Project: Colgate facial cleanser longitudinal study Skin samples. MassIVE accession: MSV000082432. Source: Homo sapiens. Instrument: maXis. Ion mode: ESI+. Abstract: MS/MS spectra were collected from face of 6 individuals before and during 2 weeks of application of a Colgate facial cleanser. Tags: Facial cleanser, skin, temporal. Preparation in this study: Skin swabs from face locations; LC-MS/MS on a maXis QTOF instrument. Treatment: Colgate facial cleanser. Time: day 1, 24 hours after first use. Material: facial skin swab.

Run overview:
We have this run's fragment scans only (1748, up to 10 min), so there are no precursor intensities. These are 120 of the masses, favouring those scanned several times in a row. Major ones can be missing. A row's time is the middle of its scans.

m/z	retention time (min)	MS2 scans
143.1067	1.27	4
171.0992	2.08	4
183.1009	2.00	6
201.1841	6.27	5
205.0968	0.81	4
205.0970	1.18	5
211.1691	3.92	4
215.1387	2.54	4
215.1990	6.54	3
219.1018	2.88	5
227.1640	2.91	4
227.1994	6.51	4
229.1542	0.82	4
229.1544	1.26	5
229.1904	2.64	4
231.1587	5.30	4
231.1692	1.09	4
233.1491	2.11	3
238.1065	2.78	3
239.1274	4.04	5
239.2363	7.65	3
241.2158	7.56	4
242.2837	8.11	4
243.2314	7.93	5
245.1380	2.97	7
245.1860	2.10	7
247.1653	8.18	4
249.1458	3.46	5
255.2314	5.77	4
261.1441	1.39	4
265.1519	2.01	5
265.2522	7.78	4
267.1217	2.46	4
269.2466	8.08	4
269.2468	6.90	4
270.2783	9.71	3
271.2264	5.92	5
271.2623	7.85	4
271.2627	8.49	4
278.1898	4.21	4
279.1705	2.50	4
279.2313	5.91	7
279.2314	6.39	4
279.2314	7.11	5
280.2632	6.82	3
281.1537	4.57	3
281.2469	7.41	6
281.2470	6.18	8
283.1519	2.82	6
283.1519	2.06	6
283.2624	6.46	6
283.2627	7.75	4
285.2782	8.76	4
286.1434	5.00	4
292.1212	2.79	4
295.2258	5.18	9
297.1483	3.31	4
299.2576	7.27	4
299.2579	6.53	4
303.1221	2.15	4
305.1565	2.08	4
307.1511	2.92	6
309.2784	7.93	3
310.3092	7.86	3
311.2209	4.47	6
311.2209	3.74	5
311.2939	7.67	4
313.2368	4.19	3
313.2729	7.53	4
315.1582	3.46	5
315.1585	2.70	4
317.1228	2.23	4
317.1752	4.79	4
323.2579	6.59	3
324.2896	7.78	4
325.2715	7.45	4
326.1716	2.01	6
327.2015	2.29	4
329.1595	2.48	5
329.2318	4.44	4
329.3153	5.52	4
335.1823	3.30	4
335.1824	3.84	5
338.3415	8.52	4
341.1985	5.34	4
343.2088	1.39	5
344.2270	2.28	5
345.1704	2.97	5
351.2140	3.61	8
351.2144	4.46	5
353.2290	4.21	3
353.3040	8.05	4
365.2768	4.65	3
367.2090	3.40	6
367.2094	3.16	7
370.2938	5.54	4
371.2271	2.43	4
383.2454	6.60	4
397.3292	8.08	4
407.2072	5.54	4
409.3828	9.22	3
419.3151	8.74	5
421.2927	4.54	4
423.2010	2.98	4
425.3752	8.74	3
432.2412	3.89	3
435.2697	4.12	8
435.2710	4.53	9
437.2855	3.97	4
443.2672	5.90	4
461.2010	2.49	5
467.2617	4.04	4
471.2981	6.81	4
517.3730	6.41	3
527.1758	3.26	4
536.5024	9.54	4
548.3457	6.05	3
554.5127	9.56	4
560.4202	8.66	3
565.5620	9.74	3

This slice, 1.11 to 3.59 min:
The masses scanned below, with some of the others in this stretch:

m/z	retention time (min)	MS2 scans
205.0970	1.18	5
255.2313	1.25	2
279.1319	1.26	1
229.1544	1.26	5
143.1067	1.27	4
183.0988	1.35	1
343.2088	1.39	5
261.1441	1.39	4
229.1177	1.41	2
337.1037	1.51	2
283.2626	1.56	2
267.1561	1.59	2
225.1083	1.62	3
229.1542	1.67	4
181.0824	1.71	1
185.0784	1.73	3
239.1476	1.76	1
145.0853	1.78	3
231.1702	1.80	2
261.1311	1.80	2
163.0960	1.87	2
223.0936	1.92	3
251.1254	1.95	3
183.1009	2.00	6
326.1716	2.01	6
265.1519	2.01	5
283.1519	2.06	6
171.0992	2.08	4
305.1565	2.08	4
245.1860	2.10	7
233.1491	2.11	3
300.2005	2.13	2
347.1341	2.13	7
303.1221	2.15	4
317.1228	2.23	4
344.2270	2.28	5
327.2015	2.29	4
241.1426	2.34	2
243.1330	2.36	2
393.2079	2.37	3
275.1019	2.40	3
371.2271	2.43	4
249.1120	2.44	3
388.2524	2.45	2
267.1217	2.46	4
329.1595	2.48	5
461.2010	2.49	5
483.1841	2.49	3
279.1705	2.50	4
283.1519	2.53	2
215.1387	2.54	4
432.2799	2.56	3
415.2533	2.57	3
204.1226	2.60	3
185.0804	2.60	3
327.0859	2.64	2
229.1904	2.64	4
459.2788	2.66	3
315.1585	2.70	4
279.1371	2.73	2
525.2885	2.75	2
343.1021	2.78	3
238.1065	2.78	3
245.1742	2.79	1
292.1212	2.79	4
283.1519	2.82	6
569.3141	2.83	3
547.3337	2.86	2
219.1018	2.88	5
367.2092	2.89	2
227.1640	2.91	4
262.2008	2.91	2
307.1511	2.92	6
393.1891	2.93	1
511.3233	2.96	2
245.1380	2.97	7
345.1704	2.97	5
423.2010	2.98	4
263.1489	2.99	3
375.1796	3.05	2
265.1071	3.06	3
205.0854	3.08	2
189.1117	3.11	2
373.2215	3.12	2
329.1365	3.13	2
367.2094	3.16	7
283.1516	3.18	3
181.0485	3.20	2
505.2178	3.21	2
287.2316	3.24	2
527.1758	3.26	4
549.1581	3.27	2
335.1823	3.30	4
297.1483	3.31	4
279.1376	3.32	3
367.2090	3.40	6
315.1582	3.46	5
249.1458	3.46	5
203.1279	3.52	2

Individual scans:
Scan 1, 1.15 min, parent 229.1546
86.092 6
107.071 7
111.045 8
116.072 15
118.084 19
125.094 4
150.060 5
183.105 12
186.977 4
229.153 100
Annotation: Ion formula C11H21N2O3+; adduct and structure open. This scan alone may not settle the call.

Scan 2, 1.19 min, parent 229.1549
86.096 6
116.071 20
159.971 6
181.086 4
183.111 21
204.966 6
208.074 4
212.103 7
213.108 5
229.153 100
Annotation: Ion formula C11H21N2O3+; adduct and structure open. This scan alone may not settle the call.

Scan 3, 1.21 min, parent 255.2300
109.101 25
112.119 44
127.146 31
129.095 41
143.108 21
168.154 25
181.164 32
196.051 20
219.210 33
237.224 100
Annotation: Likely formula C16H30O2 ([M+H]+, ion C16H31O2+). Much of the strong signal is not assigned to this ion.

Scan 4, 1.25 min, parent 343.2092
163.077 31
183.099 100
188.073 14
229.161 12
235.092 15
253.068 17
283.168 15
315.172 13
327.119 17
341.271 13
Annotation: Ion formula C16H32NaO6+; adduct and structure open. This scan alone may not settle the call.

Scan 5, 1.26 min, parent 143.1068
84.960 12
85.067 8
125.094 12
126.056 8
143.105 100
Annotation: Tentative composition C8H15O2+. This scan alone may not settle the call.

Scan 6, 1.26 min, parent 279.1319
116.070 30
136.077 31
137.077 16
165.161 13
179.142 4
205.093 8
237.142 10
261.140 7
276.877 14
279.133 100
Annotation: [M+H]+ of C14H18N2O4; a weak lead is tyrosyl-proline, NC(Cc1ccc(O)cc1)C(=O)N1CCCC1C(=O)O or something close to it.

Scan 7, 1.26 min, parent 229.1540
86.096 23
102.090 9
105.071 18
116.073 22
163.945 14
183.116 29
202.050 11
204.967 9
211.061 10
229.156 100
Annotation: Ion formula C11H21N2O3+; adduct and structure open. This scan alone may not settle the call.

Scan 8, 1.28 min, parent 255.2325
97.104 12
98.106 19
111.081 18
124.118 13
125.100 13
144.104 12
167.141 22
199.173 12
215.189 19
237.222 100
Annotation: A weak lead: FA 16:1, C16H30O2, [M+H]+. Confidence 0.55.
Annotated peaks: m/z 111.081 C7H11O+; m/z 167.141 C11H19O+ (loss of C5H12O); m/z 237.222 C16H29O+ (loss of H2O)

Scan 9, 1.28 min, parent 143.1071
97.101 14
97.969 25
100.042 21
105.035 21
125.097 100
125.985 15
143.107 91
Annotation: Likely formula C8H14O2 ([M+H]+, ion C8H15O2+). This scan alone may not settle the call. Confidence 0.79.
Annotated peaks: m/z 97.101 C7H13+ (loss of CH2O2); m/z 125.097 C8H13O+ (loss of H2O); m/z 143.107 C8H15O2+ (precursor)
Chance of each structure for C8H14O2 [M+H]+: CCCC1CCCC(=O)O1, p=0.28; 2,4-dimethyl-5-oxohexanal, CC(=O)C(C)CC(C)C=O, p=0.13; 6,7-dimethyloxepan-2-one, CC1CCCC(=O)OC1C, p=0.05; gamma-Octanolactone, CCCCC1CCC(=O)O1, p=0.04; other, p=0.50

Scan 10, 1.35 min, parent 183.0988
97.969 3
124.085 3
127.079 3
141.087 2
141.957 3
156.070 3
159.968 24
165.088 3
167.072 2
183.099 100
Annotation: Tentative composition C6H11N6O+. This scan alone may not settle the call.

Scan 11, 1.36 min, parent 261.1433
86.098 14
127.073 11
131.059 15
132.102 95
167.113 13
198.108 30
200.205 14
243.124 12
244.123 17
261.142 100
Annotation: [M+H]+ of C11H20N2O5; a weak lead is gamma-Glutamylleucine, CC(C)CC(NC(=O)CCC(N)C(=O)O)C(=O)O or something close to it.

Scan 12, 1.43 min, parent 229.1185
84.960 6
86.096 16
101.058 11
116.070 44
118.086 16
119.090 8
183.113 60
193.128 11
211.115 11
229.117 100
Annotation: Likely formula C10H16N2O4 ([M+H]+, ion C10H17N2O4+). Confidence 0.90. Likely class: Carboxylic acids and derivatives.
Annotated peaks: m/z 86.096 C5H12N+; m/z 101.058 C5H9O2+; m/z 116.070 C5H10NO2+; m/z 118.086 C5H12NO2+; m/z 183.113 C9H15N2O2+ (loss of CH2O2); m/z 229.117 C10H17N2O4+ (precursor)

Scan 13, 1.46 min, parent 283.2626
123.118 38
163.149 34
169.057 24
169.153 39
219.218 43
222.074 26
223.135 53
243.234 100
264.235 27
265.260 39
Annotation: Tentative composition C18H35O2+.

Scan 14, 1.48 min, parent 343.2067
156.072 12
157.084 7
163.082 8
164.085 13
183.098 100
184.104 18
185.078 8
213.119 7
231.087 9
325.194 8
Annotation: Tentative composition C16H32NaO6+. This scan alone may not settle the call. Confidence 0.78.
Annotated peaks: m/z 183.098 C8H16NaO3+; m/z 185.078 C7H14NaO4+

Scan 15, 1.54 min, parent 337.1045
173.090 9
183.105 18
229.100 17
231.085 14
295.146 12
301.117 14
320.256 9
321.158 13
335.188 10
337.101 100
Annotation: Ion formula C18H18NaO5+; adduct and structure open. This ion alone may not settle the call.

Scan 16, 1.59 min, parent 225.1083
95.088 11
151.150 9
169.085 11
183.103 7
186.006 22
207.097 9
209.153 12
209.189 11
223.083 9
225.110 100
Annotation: Tentative composition C10H18NaO4+. This scan alone may not settle the call.

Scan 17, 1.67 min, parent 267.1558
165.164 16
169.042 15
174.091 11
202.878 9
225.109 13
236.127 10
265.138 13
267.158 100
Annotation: Tentative composition C13H24NaO4+.

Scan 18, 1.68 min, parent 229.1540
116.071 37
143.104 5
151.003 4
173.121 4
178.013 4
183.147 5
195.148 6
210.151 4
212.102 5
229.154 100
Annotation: Likely formula C11H20N2O3 ([M+H]+, ion C11H21N2O3+). Confidence 0.79. Likely class: Carboxylic acids and derivatives.
Annotated peaks: m/z 116.071 C5H10NO2+; m/z 229.154 C11H21N2O3+ (precursor)

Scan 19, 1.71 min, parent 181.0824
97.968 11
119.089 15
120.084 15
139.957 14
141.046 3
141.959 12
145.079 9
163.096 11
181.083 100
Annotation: Reads as inorganic or metal-containing ion. This scan alone may not settle the call. Confidence 0.73.

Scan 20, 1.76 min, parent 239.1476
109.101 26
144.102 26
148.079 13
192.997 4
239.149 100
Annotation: Ion formula C10H23O6+; adduct and structure open. This scan alone may not settle the call.

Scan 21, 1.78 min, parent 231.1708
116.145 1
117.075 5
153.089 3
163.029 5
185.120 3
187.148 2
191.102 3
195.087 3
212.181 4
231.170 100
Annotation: Ion formula C11H23N2O3+; adduct and structure open. This scan alone may not settle the call.

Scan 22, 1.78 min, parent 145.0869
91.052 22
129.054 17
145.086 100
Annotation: Tentative composition C7H13O3+. This scan alone may not settle the call.

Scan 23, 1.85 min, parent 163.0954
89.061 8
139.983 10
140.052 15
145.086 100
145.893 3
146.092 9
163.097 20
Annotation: Likely formula C7H14O4 ([M+H]+, ion C7H15O4+). This scan alone may not settle the call. Confidence 0.83.
Annotated peaks: m/z 145.086 C7H13O3+ (loss of H2O); m/z 163.097 C7H15O4+ (precursor)
Chance of each structure for C7H14O4 [M+H]+: 1-butyrylglycerol, CCCC(=O)OCC(O)CO, p=0.39; 2,3-dihydroxypropyl 2-methylpropanoate, CC(C)C(=O)OCC(O)CO, p=0.03; other, p=0.58

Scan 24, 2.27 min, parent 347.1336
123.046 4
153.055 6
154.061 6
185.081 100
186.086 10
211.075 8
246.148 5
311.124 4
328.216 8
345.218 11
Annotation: Likely formula C15H22O9 ([M+H]+, ion C15H23O9+). Confidence 0.94. Likely class: Organooxygen compounds.
Annotated peaks: m/z 153.055 C8H9O3+; m/z 185.081 C9H13O4+; m/z 211.075 C14H11O2+

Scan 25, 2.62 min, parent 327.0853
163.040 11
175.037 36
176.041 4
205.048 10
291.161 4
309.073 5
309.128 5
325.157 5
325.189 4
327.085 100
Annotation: Ion formula C18H15O6+; adduct and structure open. Confidence 0.92.
Annotated peaks: m/z 175.037 C10H7O3+; m/z 205.048 C11H9O4+; m/z 309.073 C18H13O5+ (loss of H2O); m/z 327.085 C18H15O6+ (precursor)

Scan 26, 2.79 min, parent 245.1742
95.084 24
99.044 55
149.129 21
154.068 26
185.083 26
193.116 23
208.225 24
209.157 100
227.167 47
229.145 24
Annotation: Tentative composition C13H25O4+.

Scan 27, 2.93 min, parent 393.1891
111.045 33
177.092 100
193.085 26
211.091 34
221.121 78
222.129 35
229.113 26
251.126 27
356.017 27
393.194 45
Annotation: Low-mass fragments fit 111.045 C6H7O2+. No confident formula. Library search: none.

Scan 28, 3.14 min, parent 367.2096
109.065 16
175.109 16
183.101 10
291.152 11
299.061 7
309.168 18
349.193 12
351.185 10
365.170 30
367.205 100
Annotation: Tentative composition C18H32NaO6+. This scan alone may not settle the call.

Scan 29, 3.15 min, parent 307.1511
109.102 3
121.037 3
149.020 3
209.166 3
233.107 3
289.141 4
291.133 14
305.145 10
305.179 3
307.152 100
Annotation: Tentative composition C15H24NaO5+. This scan alone may not settle the call.

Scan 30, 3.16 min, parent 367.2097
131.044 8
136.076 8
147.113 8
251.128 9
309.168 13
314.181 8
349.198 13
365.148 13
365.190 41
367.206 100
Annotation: Tentative composition C18H32NaO6+. This scan alone may not settle the call.

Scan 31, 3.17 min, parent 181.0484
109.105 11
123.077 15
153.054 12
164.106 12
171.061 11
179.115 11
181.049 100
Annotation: Ion formula C9H9O4+; adduct and structure open. This scan alone may not settle the call.

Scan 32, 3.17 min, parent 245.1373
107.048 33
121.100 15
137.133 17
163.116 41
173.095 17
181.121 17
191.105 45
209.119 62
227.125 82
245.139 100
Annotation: Likely formula C12H20O5 ([M+H]+, ion C12H21O5+).

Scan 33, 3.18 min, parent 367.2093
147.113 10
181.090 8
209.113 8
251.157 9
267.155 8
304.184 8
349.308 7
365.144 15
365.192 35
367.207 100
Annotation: Tentative composition C18H32NaO6+. This scan alone may not settle the call.

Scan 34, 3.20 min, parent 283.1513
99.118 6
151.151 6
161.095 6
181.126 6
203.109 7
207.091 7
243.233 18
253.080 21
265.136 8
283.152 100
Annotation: Tentative composition C15H23O5+. This scan alone may not settle the call.

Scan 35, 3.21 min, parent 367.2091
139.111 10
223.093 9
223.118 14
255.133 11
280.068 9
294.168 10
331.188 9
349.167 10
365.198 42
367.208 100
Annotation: Tentative composition C18H32NaO6+. This scan alone may not settle the call.

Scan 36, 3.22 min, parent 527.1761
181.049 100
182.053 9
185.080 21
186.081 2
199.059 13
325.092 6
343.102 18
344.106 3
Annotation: [M+H]+ of C24H30O13; a weak lead is COc1cc(C(=O)OCC2OC(Oc3cc(OC)c(OC)c(OC)c3)C(O)C(O)C2O)cc(OC)c1O or something close to it. Confidence 0.53. Likely class: Tannins.
Annotated peaks: m/z 181.049 C9H9O4+; m/z 185.080 C9H13O4+; m/z 199.059 C9H11O5+; m/z 325.092 C15H17O8+; m/z 343.102 C15H19O9+
Chance of each structure for C24H30O13 [M+H]+: COc1cc(C(=O)OCC2OC(Oc3cc(OC)c(OC)c(OC)c3)C(O)C(O)C2O)cc(OC)c1O, p=0.12; COc1cc(OC)c(OC2OC(COC(=O)c3cc(OC)c(O)c(OC)c3)C(O)C(O)C2O)c(OC)c1 (in silico), p=0.04; other, p=0.84

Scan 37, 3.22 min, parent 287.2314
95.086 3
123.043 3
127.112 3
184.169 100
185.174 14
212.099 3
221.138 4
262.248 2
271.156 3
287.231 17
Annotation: Likely carboxymethyl-dimethyl-[3-(octanoylamino)propyl]azanium, CCCCCCCC(=O)NCCC[N+](C)(C)CC(=O)[O-] (C15H30N2O3, [M+H]+). This scan alone may not settle the call. Confidence 0.71.
Annotated peaks: m/z 184.169 C11H22NO+; m/z 287.231 C15H31N2O3+ (precursor)
Chance of each structure for C15H30N2O3 [M+H]+: carboxymethyl-dimethyl-[3-(octanoylamino)propyl]azanium, CCCCCCCC(=O)NCCC[N+](C)(C)CC(=O)[O-], p=0.71; other, p=0.29

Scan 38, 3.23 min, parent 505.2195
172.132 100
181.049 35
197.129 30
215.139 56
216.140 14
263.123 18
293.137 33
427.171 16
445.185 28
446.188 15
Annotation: Losses from the precursor: C6H6 to 427.171. No confident formula. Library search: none.

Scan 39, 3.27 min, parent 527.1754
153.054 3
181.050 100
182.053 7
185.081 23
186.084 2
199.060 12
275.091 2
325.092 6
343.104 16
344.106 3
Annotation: [M+H]+ of C24H30O13; a weak lead is COc1cc(C(=O)OCC2OC(Oc3cc(OC)c(OC)c(OC)c3)C(O)C(O)C2O)cc(OC)c1O or something close to it. Confidence 0.53. Likely class: Tannins.
Annotated peaks: m/z 181.050 C9H9O4+; m/z 185.081 C9H13O4+; m/z 199.060 C9H11O5+; m/z 325.092 C15H17O8+; m/z 343.104 C15H19O9+
Chance of each structure for C24H30O13 [M+H]+: COc1cc(C(=O)OCC2OC(Oc3cc(OC)c(OC)c(OC)c3)C(O)C(O)C2O)cc(OC)c1O, p=0.12; COc1cc(OC)c(OC2OC(COC(=O)c3cc(OC)c(O)c(OC)c3)C(O)C(O)C2O)c(OC)c1 (in silico), p=0.04; other, p=0.84

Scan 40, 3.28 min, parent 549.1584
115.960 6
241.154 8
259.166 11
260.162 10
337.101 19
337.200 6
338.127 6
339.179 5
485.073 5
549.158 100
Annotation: Appears at about the same time as scan 36, and the two masses fit one molecule, C24H30O13, as [M+H]+ there and [M+Na]+ here. That would make the ion C24H30NaO13+.

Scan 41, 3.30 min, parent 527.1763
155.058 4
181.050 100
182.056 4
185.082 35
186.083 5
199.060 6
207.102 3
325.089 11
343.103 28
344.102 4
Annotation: [M+H]+ of C24H30O13; a weak lead is COc1cc(C(=O)OCC2OC(Oc3cc(OC)c(OC)c(OC)c3)C(O)C(O)C2O)cc(OC)c1O or something close to it. Confidence 0.52. Likely class: Tannins.
Annotated peaks: m/z 181.050 C9H9O4+; m/z 185.082 C9H13O4+; m/z 199.060 C9H11O5+; m/z 325.089 C15H17O8+; m/z 343.103 C15H19O9+
Chance of each structure for C24H30O13 [M+H]+: COc1cc(C(=O)OCC2OC(Oc3cc(OC)c(OC)c(OC)c3)C(O)C(O)C2O)cc(OC)c1O, p=0.12; COc1cc(OC)c(OC2OC(COC(=O)c3cc(OC)c(O)c(OC)c3)C(O)C(O)C2O)c(OC)c1 (in silico), p=0.04; other, p=0.84

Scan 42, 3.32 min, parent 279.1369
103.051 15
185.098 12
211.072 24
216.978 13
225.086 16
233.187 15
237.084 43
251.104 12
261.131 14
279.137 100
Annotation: Tentative composition C19H19O2+. This scan alone may not settle the call. Much of the strong signal is not assigned to this ion.

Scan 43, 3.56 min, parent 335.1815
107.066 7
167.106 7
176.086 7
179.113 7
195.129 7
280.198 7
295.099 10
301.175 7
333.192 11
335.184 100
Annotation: Tentative composition C19H27O5+. This scan alone may not settle the call.

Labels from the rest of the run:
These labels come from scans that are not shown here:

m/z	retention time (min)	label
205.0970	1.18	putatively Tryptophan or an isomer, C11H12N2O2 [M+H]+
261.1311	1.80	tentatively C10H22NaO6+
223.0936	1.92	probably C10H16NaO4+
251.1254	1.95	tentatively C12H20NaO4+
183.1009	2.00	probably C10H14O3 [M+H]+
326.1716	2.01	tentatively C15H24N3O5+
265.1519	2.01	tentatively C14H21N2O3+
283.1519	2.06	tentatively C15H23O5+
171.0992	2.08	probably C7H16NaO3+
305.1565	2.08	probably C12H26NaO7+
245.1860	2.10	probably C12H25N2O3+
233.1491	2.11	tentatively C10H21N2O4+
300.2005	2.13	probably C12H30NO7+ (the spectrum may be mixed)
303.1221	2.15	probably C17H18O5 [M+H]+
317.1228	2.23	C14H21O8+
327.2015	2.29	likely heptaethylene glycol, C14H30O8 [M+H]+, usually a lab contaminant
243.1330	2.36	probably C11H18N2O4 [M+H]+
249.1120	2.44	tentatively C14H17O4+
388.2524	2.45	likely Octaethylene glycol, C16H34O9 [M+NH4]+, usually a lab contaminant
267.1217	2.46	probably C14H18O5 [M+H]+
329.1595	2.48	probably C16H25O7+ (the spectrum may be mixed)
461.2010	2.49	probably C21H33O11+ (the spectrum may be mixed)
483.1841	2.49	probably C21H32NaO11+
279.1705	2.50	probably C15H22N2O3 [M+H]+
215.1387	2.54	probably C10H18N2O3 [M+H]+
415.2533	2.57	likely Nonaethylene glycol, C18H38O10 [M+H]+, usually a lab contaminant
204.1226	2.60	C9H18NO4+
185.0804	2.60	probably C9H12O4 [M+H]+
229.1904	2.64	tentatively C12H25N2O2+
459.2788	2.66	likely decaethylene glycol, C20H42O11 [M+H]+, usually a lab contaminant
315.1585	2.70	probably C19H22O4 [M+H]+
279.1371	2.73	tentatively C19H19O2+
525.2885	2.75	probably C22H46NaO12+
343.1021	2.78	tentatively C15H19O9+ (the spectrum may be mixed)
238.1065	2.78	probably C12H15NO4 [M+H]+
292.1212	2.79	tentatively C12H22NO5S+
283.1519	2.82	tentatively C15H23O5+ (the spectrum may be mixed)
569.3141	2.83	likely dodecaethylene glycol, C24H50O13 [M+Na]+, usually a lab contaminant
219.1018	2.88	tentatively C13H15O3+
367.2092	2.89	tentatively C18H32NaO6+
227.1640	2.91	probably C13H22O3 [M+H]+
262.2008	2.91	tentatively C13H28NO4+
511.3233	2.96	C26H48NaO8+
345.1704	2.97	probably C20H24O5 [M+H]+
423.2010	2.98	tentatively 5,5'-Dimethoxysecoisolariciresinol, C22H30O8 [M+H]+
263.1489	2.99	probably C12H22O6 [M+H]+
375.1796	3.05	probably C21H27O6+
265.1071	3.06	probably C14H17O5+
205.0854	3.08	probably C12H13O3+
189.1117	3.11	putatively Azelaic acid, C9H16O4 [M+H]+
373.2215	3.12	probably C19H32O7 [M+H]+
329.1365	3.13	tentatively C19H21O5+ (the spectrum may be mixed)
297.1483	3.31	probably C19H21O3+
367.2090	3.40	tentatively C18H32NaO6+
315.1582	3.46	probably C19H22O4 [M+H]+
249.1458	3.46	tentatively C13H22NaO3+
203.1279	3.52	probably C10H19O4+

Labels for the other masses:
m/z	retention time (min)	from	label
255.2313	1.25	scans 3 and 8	tentatively FA 16:1, C16H30O2 [M+H]+
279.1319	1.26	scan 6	tentatively tyrosyl-proline or an isomer, C14H18N2O4 [M+H]+
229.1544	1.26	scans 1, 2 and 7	probably C11H21N2O3+
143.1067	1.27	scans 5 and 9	probably C8H14O2 [M+H]+
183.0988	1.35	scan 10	tentatively C6H11N6O+
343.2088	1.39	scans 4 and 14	probably C16H32NaO6+
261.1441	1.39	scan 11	tentatively gamma-Glutamylleucine or an isomer, C11H20N2O5 [M+H]+
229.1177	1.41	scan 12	probably C10H16N2O4 [M+H]+
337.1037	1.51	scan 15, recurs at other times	probably C18H18NaO5+ (perhaps background, or a peak's tail)
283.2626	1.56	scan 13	tentatively C18H35O2+
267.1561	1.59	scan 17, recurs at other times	tentatively C13H24NaO4+ (perhaps background, or a peak's tail)
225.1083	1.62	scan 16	tentatively C10H18NaO4+
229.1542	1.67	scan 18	probably C11H20N2O3 [M+H]+
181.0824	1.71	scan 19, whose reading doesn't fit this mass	no label
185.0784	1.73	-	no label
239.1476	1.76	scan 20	probably C10H23O6+
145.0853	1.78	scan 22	tentatively C7H13O3+
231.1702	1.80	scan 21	probably C11H23N2O3+
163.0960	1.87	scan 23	probably C7H14O4 [M+H]+
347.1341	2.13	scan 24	probably C15H22O9 [M+H]+
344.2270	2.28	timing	probably [M+NH4]+ of the molecule that gives 327.2015 (likely heptaethylene glycol), usually a lab contaminant
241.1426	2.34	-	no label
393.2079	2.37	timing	probably [M+Na]+ of the molecule that gives 388.2524 (likely Octaethylene glycol), usually a lab contaminant
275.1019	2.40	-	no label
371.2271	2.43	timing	probably [M+H]+ of the molecule that gives 388.2524 (likely Octaethylene glycol), usually a lab contaminant
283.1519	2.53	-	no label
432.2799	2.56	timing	probably [M+NH4]+ of the molecule that gives 415.2533 (likely Nonaethylene glycol), usually a lab contaminant
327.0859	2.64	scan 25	C18H15O6+
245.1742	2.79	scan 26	tentatively C13H25O4+
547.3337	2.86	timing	probably [M+H]+ of the molecule that gives 569.3141 (likely dodecaethylene glycol), usually a lab contaminant
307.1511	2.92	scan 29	tentatively C15H24NaO5+
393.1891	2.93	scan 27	no label
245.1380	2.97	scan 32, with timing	probably [M+H-H2O]+ of the molecule that gives 263.1489 (C12H22O6)
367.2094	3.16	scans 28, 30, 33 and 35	tentatively C18H32NaO6+
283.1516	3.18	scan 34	tentatively C15H23O5+
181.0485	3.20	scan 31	probably C9H9O4+
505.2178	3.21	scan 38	no label
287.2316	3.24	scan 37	likely carboxymethyl-dimethyl-[3-(octanoylamino)propyl]azanium, C15H30N2O3 [M+H]+, usually a lab contaminant
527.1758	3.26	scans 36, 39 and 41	tentatively COc1cc(C(=O)OCC2OC(Oc3cc(OC)c(OC)c(OC)c3)C(O)C(O)C2O)cc(OC)c1O or an isomer, C24H30O13 [M+H]+
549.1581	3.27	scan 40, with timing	probably [M+Na]+ of the molecule that gives 527.1758 (C24H30O13)
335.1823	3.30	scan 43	tentatively C19H27O5+
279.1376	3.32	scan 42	tentatively C19H19O2+ (the spectrum may be mixed)

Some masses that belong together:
- At 2.29 min, 2 masses probably come from one molecule, likely heptaethylene glycol (C14H30O8), usually a lab contaminant: 327.2015 [M+H]+ and 344.2270 [M+NH4]+.
- At 2.45 min, 3 masses probably come from one molecule, likely Octaethylene glycol (C16H34O9), usually a lab contaminant: 388.2524 [M+NH4]+, 371.2271 [M+H]+ and 393.2079 [M+Na]+.
- At 2.57 min, 2 masses probably come from one molecule, likely Nonaethylene glycol (C18H38O10), usually a lab contaminant: 415.2533 [M+H]+ and 432.2799 [M+NH4]+.
- At 2.83 min, 2 masses probably come from one molecule, likely dodecaethylene glycol (C24H50O13), usually a lab contaminant: 569.3141 [M+Na]+ and 547.3337 [M+H]+.
- At 2.99 min, 2 masses probably come from one molecule, C12H22O6: 263.1489 [M+H]+ and 245.1380 [M+H-H2O]+.
- At 3.26 min, 2 masses probably come from one molecule, tentatively COc1cc(C(=O)OCC2OC(Oc3cc(OC)c(OC)c(OC)c3)C(O)C(O)C2O)cc(OC)c1O or an isomer (C24H30O13): 527.1758 [M+H]+ and 549.1581 [M+Na]+.